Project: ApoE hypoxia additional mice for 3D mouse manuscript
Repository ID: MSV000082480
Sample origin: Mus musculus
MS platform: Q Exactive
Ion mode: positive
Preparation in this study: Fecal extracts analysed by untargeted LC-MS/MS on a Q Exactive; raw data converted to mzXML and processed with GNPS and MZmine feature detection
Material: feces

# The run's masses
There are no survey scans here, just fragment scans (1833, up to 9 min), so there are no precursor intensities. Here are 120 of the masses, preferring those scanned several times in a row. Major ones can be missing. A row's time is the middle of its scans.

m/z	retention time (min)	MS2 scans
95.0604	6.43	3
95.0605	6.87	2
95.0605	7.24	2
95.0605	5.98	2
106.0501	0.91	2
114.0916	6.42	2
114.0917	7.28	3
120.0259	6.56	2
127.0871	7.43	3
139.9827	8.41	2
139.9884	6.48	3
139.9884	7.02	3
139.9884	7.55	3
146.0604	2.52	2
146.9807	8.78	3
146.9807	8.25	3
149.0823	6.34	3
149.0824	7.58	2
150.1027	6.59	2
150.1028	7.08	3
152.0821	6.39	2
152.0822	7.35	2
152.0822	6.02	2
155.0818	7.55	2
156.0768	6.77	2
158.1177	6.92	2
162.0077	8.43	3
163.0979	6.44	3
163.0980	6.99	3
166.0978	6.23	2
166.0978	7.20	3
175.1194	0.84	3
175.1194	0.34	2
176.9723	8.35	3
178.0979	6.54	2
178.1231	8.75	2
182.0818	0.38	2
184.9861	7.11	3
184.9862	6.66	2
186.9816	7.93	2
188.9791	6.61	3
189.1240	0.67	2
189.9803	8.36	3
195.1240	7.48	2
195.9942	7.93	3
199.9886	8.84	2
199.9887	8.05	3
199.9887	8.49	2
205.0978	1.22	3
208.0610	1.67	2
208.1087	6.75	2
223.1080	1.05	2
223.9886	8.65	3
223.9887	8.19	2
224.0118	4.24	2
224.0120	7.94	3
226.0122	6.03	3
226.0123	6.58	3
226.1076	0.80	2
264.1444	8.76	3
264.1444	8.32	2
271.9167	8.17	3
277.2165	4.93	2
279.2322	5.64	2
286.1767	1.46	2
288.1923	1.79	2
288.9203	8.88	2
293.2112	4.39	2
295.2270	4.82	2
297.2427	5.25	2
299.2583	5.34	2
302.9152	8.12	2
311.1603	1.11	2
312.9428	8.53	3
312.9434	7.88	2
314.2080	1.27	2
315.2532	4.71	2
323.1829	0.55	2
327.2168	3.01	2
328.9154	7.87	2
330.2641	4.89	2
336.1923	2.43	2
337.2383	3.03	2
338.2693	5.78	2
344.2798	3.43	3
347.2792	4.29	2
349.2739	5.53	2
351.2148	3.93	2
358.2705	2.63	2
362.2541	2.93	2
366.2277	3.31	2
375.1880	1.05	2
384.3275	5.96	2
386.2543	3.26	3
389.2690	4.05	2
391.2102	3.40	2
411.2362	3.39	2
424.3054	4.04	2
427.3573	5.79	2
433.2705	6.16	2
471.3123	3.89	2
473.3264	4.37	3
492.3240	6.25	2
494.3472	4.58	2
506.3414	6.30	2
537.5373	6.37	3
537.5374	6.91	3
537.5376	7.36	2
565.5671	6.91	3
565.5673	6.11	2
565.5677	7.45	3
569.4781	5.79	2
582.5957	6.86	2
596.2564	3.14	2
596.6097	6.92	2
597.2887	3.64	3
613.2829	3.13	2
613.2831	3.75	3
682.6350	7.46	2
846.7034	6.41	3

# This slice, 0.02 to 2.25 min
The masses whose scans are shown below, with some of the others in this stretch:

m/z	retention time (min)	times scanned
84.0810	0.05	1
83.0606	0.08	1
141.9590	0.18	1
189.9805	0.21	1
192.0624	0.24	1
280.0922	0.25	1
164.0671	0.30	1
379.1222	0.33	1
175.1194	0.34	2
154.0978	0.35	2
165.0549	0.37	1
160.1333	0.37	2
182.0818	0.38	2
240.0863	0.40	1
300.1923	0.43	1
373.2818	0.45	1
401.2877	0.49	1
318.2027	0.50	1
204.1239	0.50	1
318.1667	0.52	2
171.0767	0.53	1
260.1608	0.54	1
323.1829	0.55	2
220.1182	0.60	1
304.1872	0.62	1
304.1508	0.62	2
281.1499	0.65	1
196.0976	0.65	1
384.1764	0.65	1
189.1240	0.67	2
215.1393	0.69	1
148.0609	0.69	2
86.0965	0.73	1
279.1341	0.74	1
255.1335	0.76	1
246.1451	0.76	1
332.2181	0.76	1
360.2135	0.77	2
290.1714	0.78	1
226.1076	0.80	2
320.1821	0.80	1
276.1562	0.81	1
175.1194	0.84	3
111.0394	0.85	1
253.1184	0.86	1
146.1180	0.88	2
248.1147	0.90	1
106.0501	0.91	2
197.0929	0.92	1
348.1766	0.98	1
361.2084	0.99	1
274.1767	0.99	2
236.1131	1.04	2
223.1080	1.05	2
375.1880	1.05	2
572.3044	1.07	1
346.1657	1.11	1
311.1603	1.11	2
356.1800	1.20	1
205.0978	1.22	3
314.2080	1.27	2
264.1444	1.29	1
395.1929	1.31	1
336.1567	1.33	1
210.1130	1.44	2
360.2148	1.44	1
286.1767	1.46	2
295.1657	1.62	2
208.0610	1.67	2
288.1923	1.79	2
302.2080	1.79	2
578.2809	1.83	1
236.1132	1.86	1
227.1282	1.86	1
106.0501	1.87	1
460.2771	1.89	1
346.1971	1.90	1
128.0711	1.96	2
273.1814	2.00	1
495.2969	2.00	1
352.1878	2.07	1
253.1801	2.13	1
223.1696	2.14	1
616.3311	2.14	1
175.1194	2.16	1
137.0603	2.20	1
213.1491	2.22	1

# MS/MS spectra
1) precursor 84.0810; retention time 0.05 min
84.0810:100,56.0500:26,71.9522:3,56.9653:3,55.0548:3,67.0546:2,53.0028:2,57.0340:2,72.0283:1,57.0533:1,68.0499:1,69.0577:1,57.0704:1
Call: The ion is C5H10N+.
Ranked candidates for C5H11NO [M+H-H2O]+:
- 9% N-Butylformamide, CCCCNC=O
- 5% Pentanamide, CCCCC(N)=O
- 3% N-Isobutylformamide, CC(C)CNC=O
- 3% Diethylformamide, CCN(C=O)CC
- 80% something else
Peaks:
- m/z 55.0548 C4H7+ (loss of CH3N)
- m/z 56.0500 C3H6N+ (loss of C2H4)
- m/z 67.0546 C5H7+ (loss of NH3)
- m/z 84.0810 C5H10N+ precursor

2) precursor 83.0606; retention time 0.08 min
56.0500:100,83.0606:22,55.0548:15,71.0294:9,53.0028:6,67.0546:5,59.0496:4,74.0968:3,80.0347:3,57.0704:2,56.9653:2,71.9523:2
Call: C4H7N2+; most likely C4H6N2 as [M+H]+. No structure assigned.
Ranked candidates for C4H6N2 [M+H]+:
- 31% Fomepizole, Cc1cn[nH]c1
- 6% 4-methylimidazole, Cc1cnc[nH]1
- 63% something else
Peaks:
- m/z 56.0500 C3H6N+ (loss of HCN)
- m/z 83.0606 C4H7N2+ precursor

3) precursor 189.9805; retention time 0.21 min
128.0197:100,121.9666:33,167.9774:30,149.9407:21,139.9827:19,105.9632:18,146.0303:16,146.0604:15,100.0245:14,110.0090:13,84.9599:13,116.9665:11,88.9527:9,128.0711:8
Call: Likely inorganic or metal-containing ion.

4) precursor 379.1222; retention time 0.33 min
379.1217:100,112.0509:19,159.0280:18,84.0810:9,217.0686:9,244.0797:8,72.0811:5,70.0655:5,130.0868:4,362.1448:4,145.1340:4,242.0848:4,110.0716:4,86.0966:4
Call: Neutral losses: C6H10O5 to 217.0686. Low-mass fragments fit 145.1340 C7H17N2O+, 130.0868 C6H12NO2+, 112.0509 C4H6N3O+, 110.0716 C5H8N3+, 86.0966 C5H12N+, 84.0810 C5H10N+, 72.0811 C4H10N+, 70.0655 C4H8N+. Commonly read as 110.0716 (histidine immonium), 86.0966 (leucine or isoleucine immonium), 84.0810 (lysine or pipecolate immonium), though other structures fit. Formula: undetermined. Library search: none.

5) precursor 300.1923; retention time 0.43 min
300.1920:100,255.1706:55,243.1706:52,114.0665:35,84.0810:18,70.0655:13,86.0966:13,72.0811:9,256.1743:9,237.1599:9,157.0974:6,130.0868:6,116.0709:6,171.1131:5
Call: The ion is C14H26N3O4+. This ion alone may not settle the call.
Peaks:
- m/z 70.0655 C4H8N+
- m/z 72.0811 C4H10N+
- m/z 84.0810 C5H10N+
- m/z 86.0966 C5H12N+
- m/z 114.0665 C4H8N3O+
- m/z 130.0868 C6H12NO2+
- m/z 157.0974 C7H13N2O2+
- m/z 171.1131 C8H15N2O2+
- m/z 237.1599 C13H21N2O2+ (loss of CH5NO2)
- m/z 243.1706 C12H23N2O3+ (loss of C2H3NO)
- m/z 255.1706 C13H23N2O3+ (loss of CH3NO)
- m/z 300.1920 C14H26N3O4+ precursor

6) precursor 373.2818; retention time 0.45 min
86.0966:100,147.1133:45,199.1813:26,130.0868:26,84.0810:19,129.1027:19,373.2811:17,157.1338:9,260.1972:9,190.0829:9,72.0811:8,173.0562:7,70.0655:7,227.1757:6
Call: Formula C18H36N4O4, ion [M+H]+. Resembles isoleucylisoleucyllysine (CCC(C)C(N)C(=O)NC(C(=O)NC(CCCCN)C(=O)O)C(C)CC) but not peak for peak; possibly an isomer. (Organic Polymers / Polypeptides).
Peaks:
- m/z 70.0655 C4H8N+
- m/z 72.0811 C4H10N+
- m/z 84.0810 C5H10N+
- m/z 86.0966 C5H12N+
- m/z 129.1027 C6H13N2O+
- m/z 130.0868 C6H12NO2+
- m/z 147.1133 C6H15N2O2+
- m/z 199.1813 C11H23N2O+
- m/z 227.1757 C12H23N2O2+
- m/z 260.1972 C12H26N3O3+
- m/z 373.2811 C18H37N4O4+ precursor

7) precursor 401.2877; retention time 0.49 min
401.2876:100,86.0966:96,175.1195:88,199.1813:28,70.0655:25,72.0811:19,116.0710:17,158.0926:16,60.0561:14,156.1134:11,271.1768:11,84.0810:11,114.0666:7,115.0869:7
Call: [M+H]+ of C18H36N6O4: isoleucylleucylarginine, CCC(C)C(N)C(=O)NC(CC(C)C)C(=O)NC(CCCN=C(N)N)C(=O)O, or an isomer much like it. Class: Polypeptides.
Peaks:
- m/z 70.0655 C4H8N+
- m/z 72.0811 C4H10N+
- m/z 84.0810 C5H10N+
- m/z 86.0966 C5H12N+
- m/z 114.0666 C4H8N3O+
- m/z 115.0869 C5H11N2O+
- m/z 116.0710 C5H10NO2+
- m/z 156.1134 C7H14N3O+
- m/z 158.0926 C6H12N3O2+
- m/z 175.1195 C6H15N4O2+
- m/z 199.1813 C11H23N2O+
- m/z 271.1768 C12H23N4O3+
- m/z 401.2876 C18H37N6O4+ precursor

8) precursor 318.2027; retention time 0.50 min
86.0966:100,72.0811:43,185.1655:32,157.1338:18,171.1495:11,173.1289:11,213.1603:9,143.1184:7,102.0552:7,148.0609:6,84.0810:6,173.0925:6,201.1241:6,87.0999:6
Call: C14H28N3O5+; most likely C14H27N3O5 as [M+H]+. No structure assigned. Class: Polypeptides.
Peaks:
- m/z 72.0811 C4H10N+
- m/z 84.0810 C5H10N+
- m/z 86.0966 C5H12N+
- m/z 102.0552 C4H8NO2+
- m/z 143.1184 C7H15N2O+
- m/z 148.0609 C5H10NO4+
- m/z 157.1338 C8H17N2O+
- m/z 171.1495 C9H19N2O+
- m/z 173.0925 C7H13N2O3+
- m/z 173.1289 C8H17N2O2+
- m/z 185.1655 C10H21N2O+
- m/z 201.1241 C9H17N2O3+
- m/z 213.1603 C11H21N2O2+

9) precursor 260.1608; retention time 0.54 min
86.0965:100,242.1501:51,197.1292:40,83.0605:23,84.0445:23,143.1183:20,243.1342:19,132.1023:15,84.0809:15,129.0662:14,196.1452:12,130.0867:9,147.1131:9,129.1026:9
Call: C11H22N3O4+; most likely C11H21N3O4 as [M+H]+. No structure assigned. Class: Carboxylic acids and derivatives.
Ranked candidates for C11H21N3O4 [M+H]+:
- 10% Gln-Ile, CCC(C)C(NC(=O)C(N)CCC(N)=O)C(=O)O
- 6% Gln-Leu, CC(C)CC(NC(=O)C(N)CCC(N)=O)C(=O)O
- 84% something else
Peaks:
- m/z 83.0605 C4H7N2+
- m/z 84.0445 C4H6NO+
- m/z 84.0809 C5H10N+
- m/z 86.0965 C5H12N+
- m/z 129.0662 C5H9N2O2+
- m/z 129.1026 C6H13N2O+
- m/z 130.0867 C6H12NO2+
- m/z 132.1023 C6H14NO2+
- m/z 143.1183 C7H15N2O+
- m/z 147.1131 C6H15N2O2+
- m/z 196.1452 C10H18N3O+ (loss of CH2O2 + H2O)
- m/z 197.1292 C10H17N2O2+ (loss of CH5NO2)
- m/z 242.1501 C11H20N3O3+ (loss of H2O)
- m/z 243.1342 C11H19N2O4+ (loss of NH3)

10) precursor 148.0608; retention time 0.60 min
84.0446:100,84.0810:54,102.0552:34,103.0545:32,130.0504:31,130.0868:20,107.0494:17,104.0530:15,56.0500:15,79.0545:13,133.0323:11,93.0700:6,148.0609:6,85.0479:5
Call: glutamic acid, NC(CCC(=O)O)C(=O)O; C5H9NO4, [M+H]+. No standard was run. Class: Carboxylic acids and derivatives.
Ranked candidates for C5H9NO4 [M+H]+:
- 97% glutamic acid, NC(CCC(=O)O)C(=O)O
- 3% something else
Peaks:
- m/z 56.0500 C3H6N+ (loss of C2H4O4)
- m/z 84.0446 C4H6NO+ (loss of CH2O2 + H2O)
- m/z 102.0552 C4H8NO2+ (loss of CH2O2)
- m/z 130.0504 C5H8NO3+ (loss of H2O)
- m/z 148.0609 C5H10NO4+ precursor

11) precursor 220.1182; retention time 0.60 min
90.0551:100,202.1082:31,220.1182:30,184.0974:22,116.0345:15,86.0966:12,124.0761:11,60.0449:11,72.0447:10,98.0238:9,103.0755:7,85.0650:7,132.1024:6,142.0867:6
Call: Level 2: pantothenic acid | C9H17NO5 | [M+H]+ | CC(C)(CO)C(O)C(=O)NCCC(=O)O. Class: Organic oxygen compounds > Organooxygen compounds.
Peaks:
- m/z 72.0447 C3H6NO+
- m/z 85.0650 C5H9O+
- m/z 86.0966 C5H12N+
- m/z 90.0551 C3H8NO2+
- m/z 98.0238 C4H4NO2+
- m/z 103.0755 C5H11O2+ from *C(O)C(C)(C)CO
- m/z 116.0345 C4H6NO3+ from *C(=O)NCCC(=O)O
- m/z 124.0761 C7H10NO+
- m/z 142.0867 C7H12NO2+ (loss of C2H6O3)
- m/z 184.0974 C9H14NO3+ (loss of 2 H2O)
- m/z 202.1082 C9H16NO4+ (loss of H2O)
- m/z 220.1182 C9H18NO5+ precursor

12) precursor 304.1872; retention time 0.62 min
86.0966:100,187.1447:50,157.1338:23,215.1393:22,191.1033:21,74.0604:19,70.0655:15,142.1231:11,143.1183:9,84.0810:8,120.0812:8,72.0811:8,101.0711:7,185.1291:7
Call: C13H26N3O5+; most likely C13H25N3O5 as [M+H]+. No structure assigned. Class: Polypeptides.
Ranked candidates for C13H25N3O5 [M+H]+:
- 24% Ile-Ala-Thr, CCC(C)C(N)C(=O)NC(C)C(=O)NC(C(=O)O)C(C)O
- 6% Leu-Ala-Thr, CC(C)CC(N)C(=O)NC(C)C(=O)NC(C(=O)O)C(C)O
- 70% something else
Peaks:
- m/z 70.0655 C4H8N+
- m/z 72.0811 C4H10N+
- m/z 74.0604 C3H8NO+
- m/z 84.0810 C5H10N+
- m/z 86.0966 C5H12N+
- m/z 101.0711 C4H9N2O+
- m/z 120.0812 C8H10N+
- m/z 142.1231 C8H16NO+
- m/z 143.1183 C7H15N2O+
- m/z 157.1338 C8H17N2O+
- m/z 185.1291 C9H17N2O2+
- m/z 187.1447 C9H19N2O2+
- m/z 191.1033 C7H15N2O4+
- m/z 215.1393 C10H19N2O3+ (loss of C3H7NO2)

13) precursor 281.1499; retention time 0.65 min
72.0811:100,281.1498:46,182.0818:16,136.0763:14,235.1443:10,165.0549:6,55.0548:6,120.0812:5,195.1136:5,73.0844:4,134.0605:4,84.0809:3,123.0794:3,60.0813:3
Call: Level 3: C14H20N2O4 | [M+H]+ | Val-Tyr or isomer | CC(C)C(N)C(=O)NC(Cc1ccc(O)cc1)C(=O)O. (Carboxylic acids and derivatives).
Peaks:
- m/z 55.0548 C4H7+
- m/z 72.0811 C4H10N+
- m/z 136.0763 C8H10NO+
- m/z 165.0549 C9H9O3+
- m/z 182.0818 C9H12NO3+ (loss of C5H9NO)
- m/z 235.1443 C13H19N2O2+ (loss of CH2O2)
- m/z 281.1498 C14H21N2O4+ precursor

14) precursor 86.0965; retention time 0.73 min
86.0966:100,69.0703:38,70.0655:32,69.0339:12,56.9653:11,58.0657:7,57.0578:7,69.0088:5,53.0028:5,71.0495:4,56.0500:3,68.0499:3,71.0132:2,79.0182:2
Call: The ion is C5H12N+. May be an in-source fragment.
Peaks:
- m/z 56.0500 C3H6N+ (loss of C2H6)
- m/z 58.0657 C3H8N+ (loss of C2H4)
- m/z 69.0703 C5H9+ (loss of NH3)
- m/z 70.0655 C4H8N+ (loss of CH4)
- m/z 86.0966 C5H12N+ precursor

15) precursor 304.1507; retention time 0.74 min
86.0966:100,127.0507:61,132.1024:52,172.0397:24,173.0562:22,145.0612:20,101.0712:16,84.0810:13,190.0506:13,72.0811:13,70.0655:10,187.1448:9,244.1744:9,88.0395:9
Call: C12H22N3O6+; most likely C12H21N3O6 as [M+H]+. No structure assigned.
Ranked candidates for C12H21N3O6 [M+H]+:
- 11% Gly-Asp-Ile, CCC(C)C(NC(=O)C(CC(=O)O)NC(=O)CN)C(=O)O
- 89% something else
Peaks:
- m/z 70.0655 C4H8N+
- m/z 72.0811 C4H10N+
- m/z 84.0810 C5H10N+
- m/z 86.0966 C5H12N+
- m/z 88.0395 C3H6NO2+
- m/z 101.0712 C4H9N2O+
- m/z 127.0507 C5H7N2O2+
- m/z 132.1024 C6H14NO2+
- m/z 145.0612 C5H9N2O3+
- m/z 172.0397 C10H6NO2+
- m/z 173.0562 C6H9N2O4+
- m/z 187.1448 C9H19N2O2+
- m/z 190.0506 C10H8NO3+

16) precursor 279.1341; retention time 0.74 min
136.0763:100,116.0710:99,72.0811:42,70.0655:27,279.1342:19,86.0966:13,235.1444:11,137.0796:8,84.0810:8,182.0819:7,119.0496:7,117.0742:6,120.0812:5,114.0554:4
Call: Neutral formula C14H18N2O4 ([M+H]+); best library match tyrosyl-proline, SMILES NC(Cc1ccc(O)cc1)C(=O)N1CCCC1C(=O)O. Compound class: Carboxylic acids and derivatives.
Peaks:
- m/z 70.0655 C4H8N+ pyrrolinium (proline/pyrrolidine immonium)
- m/z 72.0811 C4H10N+
- m/z 84.0810 C5H10N+
- m/z 86.0966 C5H12N+
- m/z 114.0554 C5H8NO2+ from *N1CCCC1C(=O)O
- m/z 116.0710 C5H10NO2+ from *N1CCCC1C(=O)O
- m/z 119.0496 C8H7O+
- m/z 120.0812 C8H10N+ phenylalanine immonium
- m/z 136.0763 C8H10NO+ tyrosine immonium
- m/z 279.1342 C14H19N2O4+ precursor

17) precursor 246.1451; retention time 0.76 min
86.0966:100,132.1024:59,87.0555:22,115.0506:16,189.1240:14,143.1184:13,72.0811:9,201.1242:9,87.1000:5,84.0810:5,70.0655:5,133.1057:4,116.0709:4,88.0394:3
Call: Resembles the [M+H]+ spectrum of aspartylleucine (CC(C)CC(NC(=O)C(N)CC(=O)O)C(=O)O, m/z 247.1288); the precursor differs by +HN -O. 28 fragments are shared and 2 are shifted. So [M+H]+ of C10H19N3O4. Most simply O replaced by NH (such as acid to amide), position undetermined. The link is tentative.
Peaks:
- m/z 70.0655 C4H8N+
- m/z 72.0811 C4H10N+
- m/z 84.0810 C5H10N+
- m/z 86.0966 C5H12N+
- m/z 87.0555 C3H7N2O+
- m/z 88.0394 C3H6NO2+
- m/z 115.0506 C4H7N2O2+
- m/z 116.0709 C5H10NO2+
- m/z 132.1024 C6H14NO2+
- m/z 143.1184 C7H15N2O+
- m/z 189.1240 C8H17N2O3+ (loss of C2H3NO)
- m/z 201.1242 C9H17N2O3+ (loss of CH3NO)

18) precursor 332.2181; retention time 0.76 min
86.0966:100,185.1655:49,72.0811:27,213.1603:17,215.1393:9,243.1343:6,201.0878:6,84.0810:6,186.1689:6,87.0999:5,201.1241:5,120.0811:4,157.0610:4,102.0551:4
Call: C15H30N3O5+; most likely C15H29N3O5 as [M+H]+. No structure assigned.
Peaks:
- m/z 72.0811 C4H10N+
- m/z 84.0810 C5H10N+
- m/z 86.0966 C5H12N+
- m/z 185.1655 C10H21N2O+
- m/z 201.0878 C8H13N2O4+
- m/z 201.1241 C9H17N2O3+
- m/z 213.1603 C11H21N2O2+
- m/z 215.1393 C10H19N2O3+
- m/z 243.1343 C11H19N2O4+ (loss of C4H11NO)

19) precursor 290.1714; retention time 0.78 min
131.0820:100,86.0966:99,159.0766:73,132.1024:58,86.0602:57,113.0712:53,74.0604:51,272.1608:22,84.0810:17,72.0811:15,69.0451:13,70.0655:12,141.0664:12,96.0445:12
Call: C12H24N3O5+; most likely C12H23N3O5 as [M+H]+. No structure assigned. Class: Carboxylic acids and derivatives.
Ranked candidates for C12H23N3O5 [M+H]+:
- 12% Gly-Thr-Leu, CC(C)CC(NC(=O)C(NC(=O)CN)C(C)O)C(=O)O
- 3% Ser-Ala-Leu, CC(C)CC(NC(=O)C(C)NC(=O)C(N)CO)C(=O)O
- 85% something else
Peaks:
- m/z 69.0451 C3H5N2+
- m/z 70.0655 C4H8N+
- m/z 72.0811 C4H10N+
- m/z 74.0604 C3H8NO+
- m/z 84.0810 C5H10N+
- m/z 86.0602 C4H8NO+
- m/z 86.0966 C5H12N+
- m/z 96.0445 C5H6NO+
- m/z 113.0712 C5H9N2O+
- m/z 131.0820 C5H11N2O2+
- m/z 132.1024 C6H14NO2+
- m/z 141.0664 C6H9N2O2+
- m/z 159.0766 C6H11N2O3+
- m/z 272.1608 C12H22N3O4+ (loss of H2O)

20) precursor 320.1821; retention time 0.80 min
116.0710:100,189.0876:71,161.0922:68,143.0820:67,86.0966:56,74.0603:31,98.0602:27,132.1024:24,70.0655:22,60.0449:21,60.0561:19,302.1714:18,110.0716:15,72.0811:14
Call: C13H26N3O6+; most likely C13H25N3O6 as [M+H]+. No structure assigned. Class: Carboxylic acids and derivatives.
Ranked candidates for C13H25N3O6 [M+H]+:
- 11% Ser-Thr-Ile, CCC(C)C(NC(=O)C(NC(=O)C(N)CO)C(C)O)C(=O)O
- 9% Ser-Thr-Leu, CC(C)CC(NC(=O)C(NC(=O)C(N)CO)C(C)O)C(=O)O
- 80% something else
Peaks:
- m/z 60.0449 C2H6NO+
- m/z 70.0655 C4H8N+
- m/z 72.0811 C4H10N+
- m/z 74.0603 C3H8NO+
- m/z 86.0966 C5H12N+
- m/z 98.0602 C5H8NO+
- m/z 110.0716 C5H8N3+
- m/z 116.0710 C5H10NO2+
- m/z 132.1024 C6H14NO2+
- m/z 143.0820 C6H11N2O2+
- m/z 161.0922 C6H13N2O3+
- m/z 189.0876 C7H13N2O4+
- m/z 302.1714 C13H24N3O5+ (loss of H2O)

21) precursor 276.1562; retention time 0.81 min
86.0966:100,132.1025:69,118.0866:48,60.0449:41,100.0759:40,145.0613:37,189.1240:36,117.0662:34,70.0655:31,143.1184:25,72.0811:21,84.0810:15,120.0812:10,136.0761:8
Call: C11H22N3O5+; most likely C11H21N3O5 as [M+H]+. No structure assigned. Class: Carboxylic acids and derivatives.
Ranked candidates for C11H21N3O5 [M+H]+:
- 6% Ser-Gly-Ile, CCC(C)C(NC(=O)CNC(=O)C(N)CO)C(=O)O
- 5% Ser-Gly-Leu, CC(C)CC(NC(=O)CNC(=O)C(N)CO)C(=O)O
- 89% something else
Peaks:
- m/z 60.0449 C2H6NO+
- m/z 70.0655 C4H8N+
- m/z 72.0811 C4H10N+
- m/z 84.0810 C5H10N+
- m/z 86.0966 C5H12N+
- m/z 100.0759 C5H10NO+
- m/z 117.0662 C4H9N2O2+
- m/z 118.0866 C5H12NO2+
- m/z 120.0812 C8H10N+
- m/z 132.1025 C6H14NO2+
- m/z 136.0761 C8H10NO+
- m/z 143.1184 C7H15N2O+
- m/z 145.0613 C5H9N2O3+
- m/z 189.1240 C8H17N2O3+ (loss of C3H5NO2)

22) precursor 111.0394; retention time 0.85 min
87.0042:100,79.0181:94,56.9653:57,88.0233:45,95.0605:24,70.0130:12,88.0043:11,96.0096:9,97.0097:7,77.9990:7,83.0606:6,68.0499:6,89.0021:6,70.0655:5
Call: Formula: undetermined. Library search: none.

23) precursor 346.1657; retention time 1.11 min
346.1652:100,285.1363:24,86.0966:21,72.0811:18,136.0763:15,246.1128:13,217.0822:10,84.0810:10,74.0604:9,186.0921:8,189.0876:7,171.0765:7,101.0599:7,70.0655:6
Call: Low-mass fragments fit 171.0765 C7H11N2O3+, 136.0763 C8H10NO+, 101.0599 C5H9O2+, 86.0966 C5H12N+, 84.0810 C5H10N+, 74.0604 C3H8NO+, 72.0811 C4H10N+, 70.0655 C4H8N+. Commonly read as 136.0763 (tyrosine immonium), 86.0966 (leucine or isoleucine immonium), 84.0810 (lysine or pipecolate immonium), though other structures fit. Formula candidates: C19H24NO5+, score 0.50. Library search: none.

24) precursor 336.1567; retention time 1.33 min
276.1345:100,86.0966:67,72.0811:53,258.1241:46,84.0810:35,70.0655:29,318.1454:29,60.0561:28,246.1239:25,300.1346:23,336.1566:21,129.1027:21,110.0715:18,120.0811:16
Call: Formula candidates: C16H22N3O5+, score 0.53. The first would be C16H21N3O5 as [M+H]+. If C16H22N3O5+: peaks explained: 318.1454 C16H20N3O4+, 300.1346 C16H18N3O3+, 276.1345 C14H18N3O3+, 258.1241 C14H16N3O2+, 246.1239 C13H16N3O2+, 129.1027 C6H13N2O+, 120.0811 C8H10N+, 110.0715 C5H8N3+, 86.0966 C5H12N+, 84.0810 C5H10N+, 72.0811 C4H10N+, 70.0655 C4H8N+. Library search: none.

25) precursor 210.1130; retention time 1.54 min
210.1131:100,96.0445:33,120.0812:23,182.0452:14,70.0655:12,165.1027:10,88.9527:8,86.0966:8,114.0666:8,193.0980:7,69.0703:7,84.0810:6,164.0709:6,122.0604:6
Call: Ion formula probably C11H16NO3+.
Peaks:
- m/z 69.0703 C5H9+
- m/z 70.0655 C4H8N+
- m/z 84.0810 C5H10N+
- m/z 86.0966 C5H12N+
- m/z 96.0445 C5H6NO+
- m/z 120.0812 C8H10N+ (loss of C3H6O3)
- m/z 122.0604 C7H8NO+ (loss of C4H8O2)
- m/z 164.0709 C9H10NO2+ (loss of C2H6O)
- m/z 210.1131 C11H16NO3+ precursor

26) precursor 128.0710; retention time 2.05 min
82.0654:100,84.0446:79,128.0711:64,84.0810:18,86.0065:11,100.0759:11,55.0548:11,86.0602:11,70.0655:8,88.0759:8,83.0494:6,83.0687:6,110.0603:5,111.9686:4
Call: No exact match. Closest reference: 5-aminopentanoate, NCCCCC(=O)O ([M+H-H2O]+ 100.0757), shifted by +27.9949 (+CO). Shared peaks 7, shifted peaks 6. Ion formula C6H10NO2+. The scaffold is a hypothesis.
Peaks:
- m/z 55.0548 C4H7+ (loss of C2H3NO2)
- m/z 82.0654 C5H8N+ (loss of CH2O2)
- m/z 83.0494 C5H7O+ (loss of CH3NO)
- m/z 84.0446 C4H6NO+ (loss of C2H4O)
- m/z 86.0602 C4H8NO+ (loss of C2H2O)
- m/z 100.0759 C5H10NO+ (loss of CO)
- m/z 110.0603 C6H8NO+ (loss of H2O)
- m/z 128.0711 C6H10NO2+ precursor

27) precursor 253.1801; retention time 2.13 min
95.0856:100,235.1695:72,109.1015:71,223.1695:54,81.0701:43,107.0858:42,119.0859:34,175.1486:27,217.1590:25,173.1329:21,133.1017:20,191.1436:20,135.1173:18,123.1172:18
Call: Level 3: related to the [M+H-H2O]+ ion of 5-hydroxyculmorin, CC1(C)C(O)CCC2(C)C3C(O)CC2(C)C(O)C31, with +O (+15.9949 Da). (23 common, 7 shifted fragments) That gives C15H25O3+. Treat the relationship as a lead only.
Peaks:
- m/z 81.0701 C6H9+
- m/z 95.0856 C7H11+
- m/z 107.0858 C8H11+
- m/z 109.1015 C8H13+
- m/z 119.0859 C9H11+
- m/z 123.1172 C9H15+
- m/z 133.1017 C10H13+
- m/z 135.1173 C10H15+
- m/z 173.1329 C13H17+
- m/z 175.1486 C13H19+ (loss of C2H6O3)
- m/z 191.1436 C13H19O+ (loss of C2H6O2)
- m/z 217.1590 C15H21O+ (loss of 2 H2O)
- m/z 235.1695 C15H23O2+ (loss of H2O)

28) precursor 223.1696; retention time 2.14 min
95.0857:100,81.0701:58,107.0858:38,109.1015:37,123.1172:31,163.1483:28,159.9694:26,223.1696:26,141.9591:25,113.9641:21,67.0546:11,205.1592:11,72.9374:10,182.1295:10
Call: The ion is C14H23O2+.
Peaks:
- m/z 67.0546 C5H7+
- m/z 81.0701 C6H9+
- m/z 95.0857 C7H11+
- m/z 107.0858 C8H11+
- m/z 109.1015 C8H13+
- m/z 123.1172 C9H15+
- m/z 163.1483 C12H19+ (loss of C2H4O2)
- m/z 205.1592 C14H21O+ (loss of H2O)
- m/z 223.1696 C14H23O2+ precursor

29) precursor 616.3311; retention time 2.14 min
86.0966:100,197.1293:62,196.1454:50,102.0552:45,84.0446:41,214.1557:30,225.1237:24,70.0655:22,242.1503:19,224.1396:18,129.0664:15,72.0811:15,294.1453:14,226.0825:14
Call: C26H46N7O10+; most likely C26H45N7O10 as [M+H]+. No structure assigned.
Peaks:
- m/z 70.0655 C4H8N+
- m/z 72.0811 C4H10N+
- m/z 84.0446 C4H6NO+
- m/z 86.0966 C5H12N+
- m/z 102.0552 C4H8NO2+
- m/z 129.0664 C5H9N2O2+
- m/z 196.1454 C10H18N3O+
- m/z 197.1293 C10H17N2O2+
- m/z 214.1557 C10H20N3O2+
- m/z 224.1396 C11H18N3O2+
- m/z 225.1237 C11H17N2O3+
- m/z 226.0825 C9H12N3O4+
- m/z 242.1503 C11H20N3O3+
- m/z 294.1453 C14H20N3O4+

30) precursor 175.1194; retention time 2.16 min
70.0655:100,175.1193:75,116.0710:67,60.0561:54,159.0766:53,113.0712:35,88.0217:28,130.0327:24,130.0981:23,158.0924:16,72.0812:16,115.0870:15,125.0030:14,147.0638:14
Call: The ion is C6H15N4O2+. Class: Carboxylic acids and derivatives. May be an in-source fragment.
Peaks:
- m/z 70.0655 C4H8N+
- m/z 72.0812 C4H10N+
- m/z 113.0712 C5H9N2O+ (loss of CH6N2O)
- m/z 115.0870 C5H11N2O+ (loss of CH4N2O)
- m/z 116.0710 C5H10NO2+ (loss of CH5N3)
- m/z 130.0981 C5H12N3O+ (loss of CH3NO)
- m/z 158.0924 C6H12N3O2+ (loss of NH3)
- m/z 175.1193 C6H15N4O2+ precursor

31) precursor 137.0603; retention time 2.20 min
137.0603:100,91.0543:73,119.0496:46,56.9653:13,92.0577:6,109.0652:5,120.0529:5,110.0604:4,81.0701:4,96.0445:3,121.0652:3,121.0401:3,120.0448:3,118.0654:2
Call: C8H9O2+; most likely C8H8O2 as [M+H]+. No structure assigned.
Ranked candidates for C8H8O2 [M+H]+:
- 21% Phenylacetic acid, O=C(O)Cc1ccccc1
- 9% 2'-Hydroxyacetophenone, CC(=O)c1ccccc1O
- 3% 3,4-Dihydroxystyrene, C=Cc1ccc(O)c(O)c1
- 67% something else
Peaks:
- m/z 81.0701 C6H9+ (loss of C2O2)
- m/z 91.0543 C7H7+ (loss of CH2O2)
- m/z 109.0652 C7H9O+ (loss of CO)
- m/z 119.0496 C8H7O+ (loss of H2O)
- m/z 137.0603 C8H9O2+ precursor

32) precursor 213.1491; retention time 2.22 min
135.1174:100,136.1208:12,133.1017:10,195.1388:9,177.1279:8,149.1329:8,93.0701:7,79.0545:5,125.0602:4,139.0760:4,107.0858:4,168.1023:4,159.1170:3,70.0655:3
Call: The ion is C12H21O3+.
Peaks:
- m/z 79.0545 C6H7+
- m/z 93.0701 C7H9+
- m/z 125.0602 C7H9O2+ (loss of C5H12O)
- m/z 133.1017 C10H13+
- m/z 135.1174 C10H15+ (loss of C2H6O3)
- m/z 149.1329 C11H17+ (loss of CH2O2 + H2O)
- m/z 177.1279 C12H17O+ (loss of 2 H2O)
- m/z 195.1388 C12H19O2+ (loss of H2O)

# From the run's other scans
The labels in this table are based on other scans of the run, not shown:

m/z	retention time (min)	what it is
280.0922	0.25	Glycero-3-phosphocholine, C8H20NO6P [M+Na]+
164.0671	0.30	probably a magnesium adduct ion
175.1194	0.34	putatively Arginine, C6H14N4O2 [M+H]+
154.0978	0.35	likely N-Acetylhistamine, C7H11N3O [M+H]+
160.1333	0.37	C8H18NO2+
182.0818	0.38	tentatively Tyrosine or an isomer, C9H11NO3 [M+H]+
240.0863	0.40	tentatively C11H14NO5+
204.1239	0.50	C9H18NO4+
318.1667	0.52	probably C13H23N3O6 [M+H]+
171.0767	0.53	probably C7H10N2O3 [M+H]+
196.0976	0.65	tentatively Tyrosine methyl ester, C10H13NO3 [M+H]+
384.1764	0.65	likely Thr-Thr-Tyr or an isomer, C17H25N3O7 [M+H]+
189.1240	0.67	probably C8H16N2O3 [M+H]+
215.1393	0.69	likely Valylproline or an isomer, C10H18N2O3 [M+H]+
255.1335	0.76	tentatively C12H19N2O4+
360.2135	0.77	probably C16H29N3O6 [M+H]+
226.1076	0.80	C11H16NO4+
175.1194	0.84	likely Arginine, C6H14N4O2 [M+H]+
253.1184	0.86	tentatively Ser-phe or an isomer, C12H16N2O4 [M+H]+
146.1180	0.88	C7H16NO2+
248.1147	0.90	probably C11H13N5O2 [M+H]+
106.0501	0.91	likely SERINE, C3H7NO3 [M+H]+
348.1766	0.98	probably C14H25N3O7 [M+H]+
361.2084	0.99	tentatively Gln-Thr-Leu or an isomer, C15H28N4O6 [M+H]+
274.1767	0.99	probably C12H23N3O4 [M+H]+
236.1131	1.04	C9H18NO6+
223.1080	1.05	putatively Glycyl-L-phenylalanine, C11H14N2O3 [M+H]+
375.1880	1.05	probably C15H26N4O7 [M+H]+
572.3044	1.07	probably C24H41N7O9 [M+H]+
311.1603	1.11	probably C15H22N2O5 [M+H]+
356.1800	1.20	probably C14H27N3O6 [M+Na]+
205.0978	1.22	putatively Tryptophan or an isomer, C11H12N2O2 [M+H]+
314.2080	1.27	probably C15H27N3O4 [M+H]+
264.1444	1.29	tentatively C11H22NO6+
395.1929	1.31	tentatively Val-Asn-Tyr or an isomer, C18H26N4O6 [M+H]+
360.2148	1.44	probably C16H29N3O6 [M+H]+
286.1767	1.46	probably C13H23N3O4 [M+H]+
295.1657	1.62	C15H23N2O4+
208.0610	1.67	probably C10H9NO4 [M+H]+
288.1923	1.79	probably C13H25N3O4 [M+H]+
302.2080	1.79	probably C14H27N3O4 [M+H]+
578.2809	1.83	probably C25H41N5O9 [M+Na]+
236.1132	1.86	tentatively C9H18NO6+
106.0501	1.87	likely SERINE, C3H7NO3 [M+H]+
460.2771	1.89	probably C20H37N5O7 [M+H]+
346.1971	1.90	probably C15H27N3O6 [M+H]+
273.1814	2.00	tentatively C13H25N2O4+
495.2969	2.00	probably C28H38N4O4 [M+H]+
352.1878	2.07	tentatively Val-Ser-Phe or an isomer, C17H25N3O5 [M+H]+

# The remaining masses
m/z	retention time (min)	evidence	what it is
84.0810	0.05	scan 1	C5H10N+
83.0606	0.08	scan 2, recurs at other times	probably C4H6N2 [M+H]+ (perhaps background, or a peak's tail)
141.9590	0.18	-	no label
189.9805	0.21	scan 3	probably an inorganic or metal-containing ion
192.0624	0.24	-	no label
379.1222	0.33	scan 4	no label
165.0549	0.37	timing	probably [M+H-NH3]+ of the molecule that gives 182.0818 (tentatively Tyrosine or an isomer)
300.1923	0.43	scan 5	probably C14H26N3O4+
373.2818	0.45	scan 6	tentatively isoleucylisoleucyllysine or an isomer, C18H36N4O4 [M+H]+
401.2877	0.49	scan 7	isoleucylleucylarginine or an isomer, C18H36N6O4 [M+H]+
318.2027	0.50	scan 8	probably C14H27N3O5 [M+H]+
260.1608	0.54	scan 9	probably C11H21N3O4 [M+H]+
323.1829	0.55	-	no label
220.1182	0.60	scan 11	putatively pantothenic acid, C9H17NO5 [M+H]+
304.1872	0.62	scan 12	probably C13H25N3O5 [M+H]+
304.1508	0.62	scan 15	probably C12H21N3O6 [M+H]+
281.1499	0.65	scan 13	tentatively Val-Tyr or an isomer, C14H20N2O4 [M+H]+
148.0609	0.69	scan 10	glutamic acid, C5H9NO4 [M+H]+
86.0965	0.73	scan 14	C5H12N+
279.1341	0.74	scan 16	putatively tyrosyl-proline, C14H18N2O4 [M+H]+
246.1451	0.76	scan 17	probably C10H19N3O4 [M+H]+
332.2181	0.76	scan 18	probably C15H29N3O5 [M+H]+
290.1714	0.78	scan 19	probably C12H23N3O5 [M+H]+
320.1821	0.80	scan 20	probably C13H25N3O6 [M+H]+
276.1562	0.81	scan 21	probably C11H21N3O5 [M+H]+
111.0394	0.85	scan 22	no label
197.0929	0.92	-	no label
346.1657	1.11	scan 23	no label
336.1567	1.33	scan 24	no label
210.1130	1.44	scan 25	tentatively C11H16NO3+
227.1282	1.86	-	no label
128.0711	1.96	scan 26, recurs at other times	C6H10NO2+ (perhaps background, or a peak's tail)
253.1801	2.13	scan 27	C15H25O3+
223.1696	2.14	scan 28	C14H23O2+
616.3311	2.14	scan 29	probably C26H45N7O10 [M+H]+
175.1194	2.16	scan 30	C6H15N4O2+
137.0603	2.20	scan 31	probably C8H8O2 [M+H]+
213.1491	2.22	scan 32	C12H21O3+

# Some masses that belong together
- At 0.38 min, 2 masses probably come from one molecule, tentatively Tyrosine or an isomer (C9H11NO3): 182.0818 [M+H]+ and 165.0549 [M+H-NH3]+.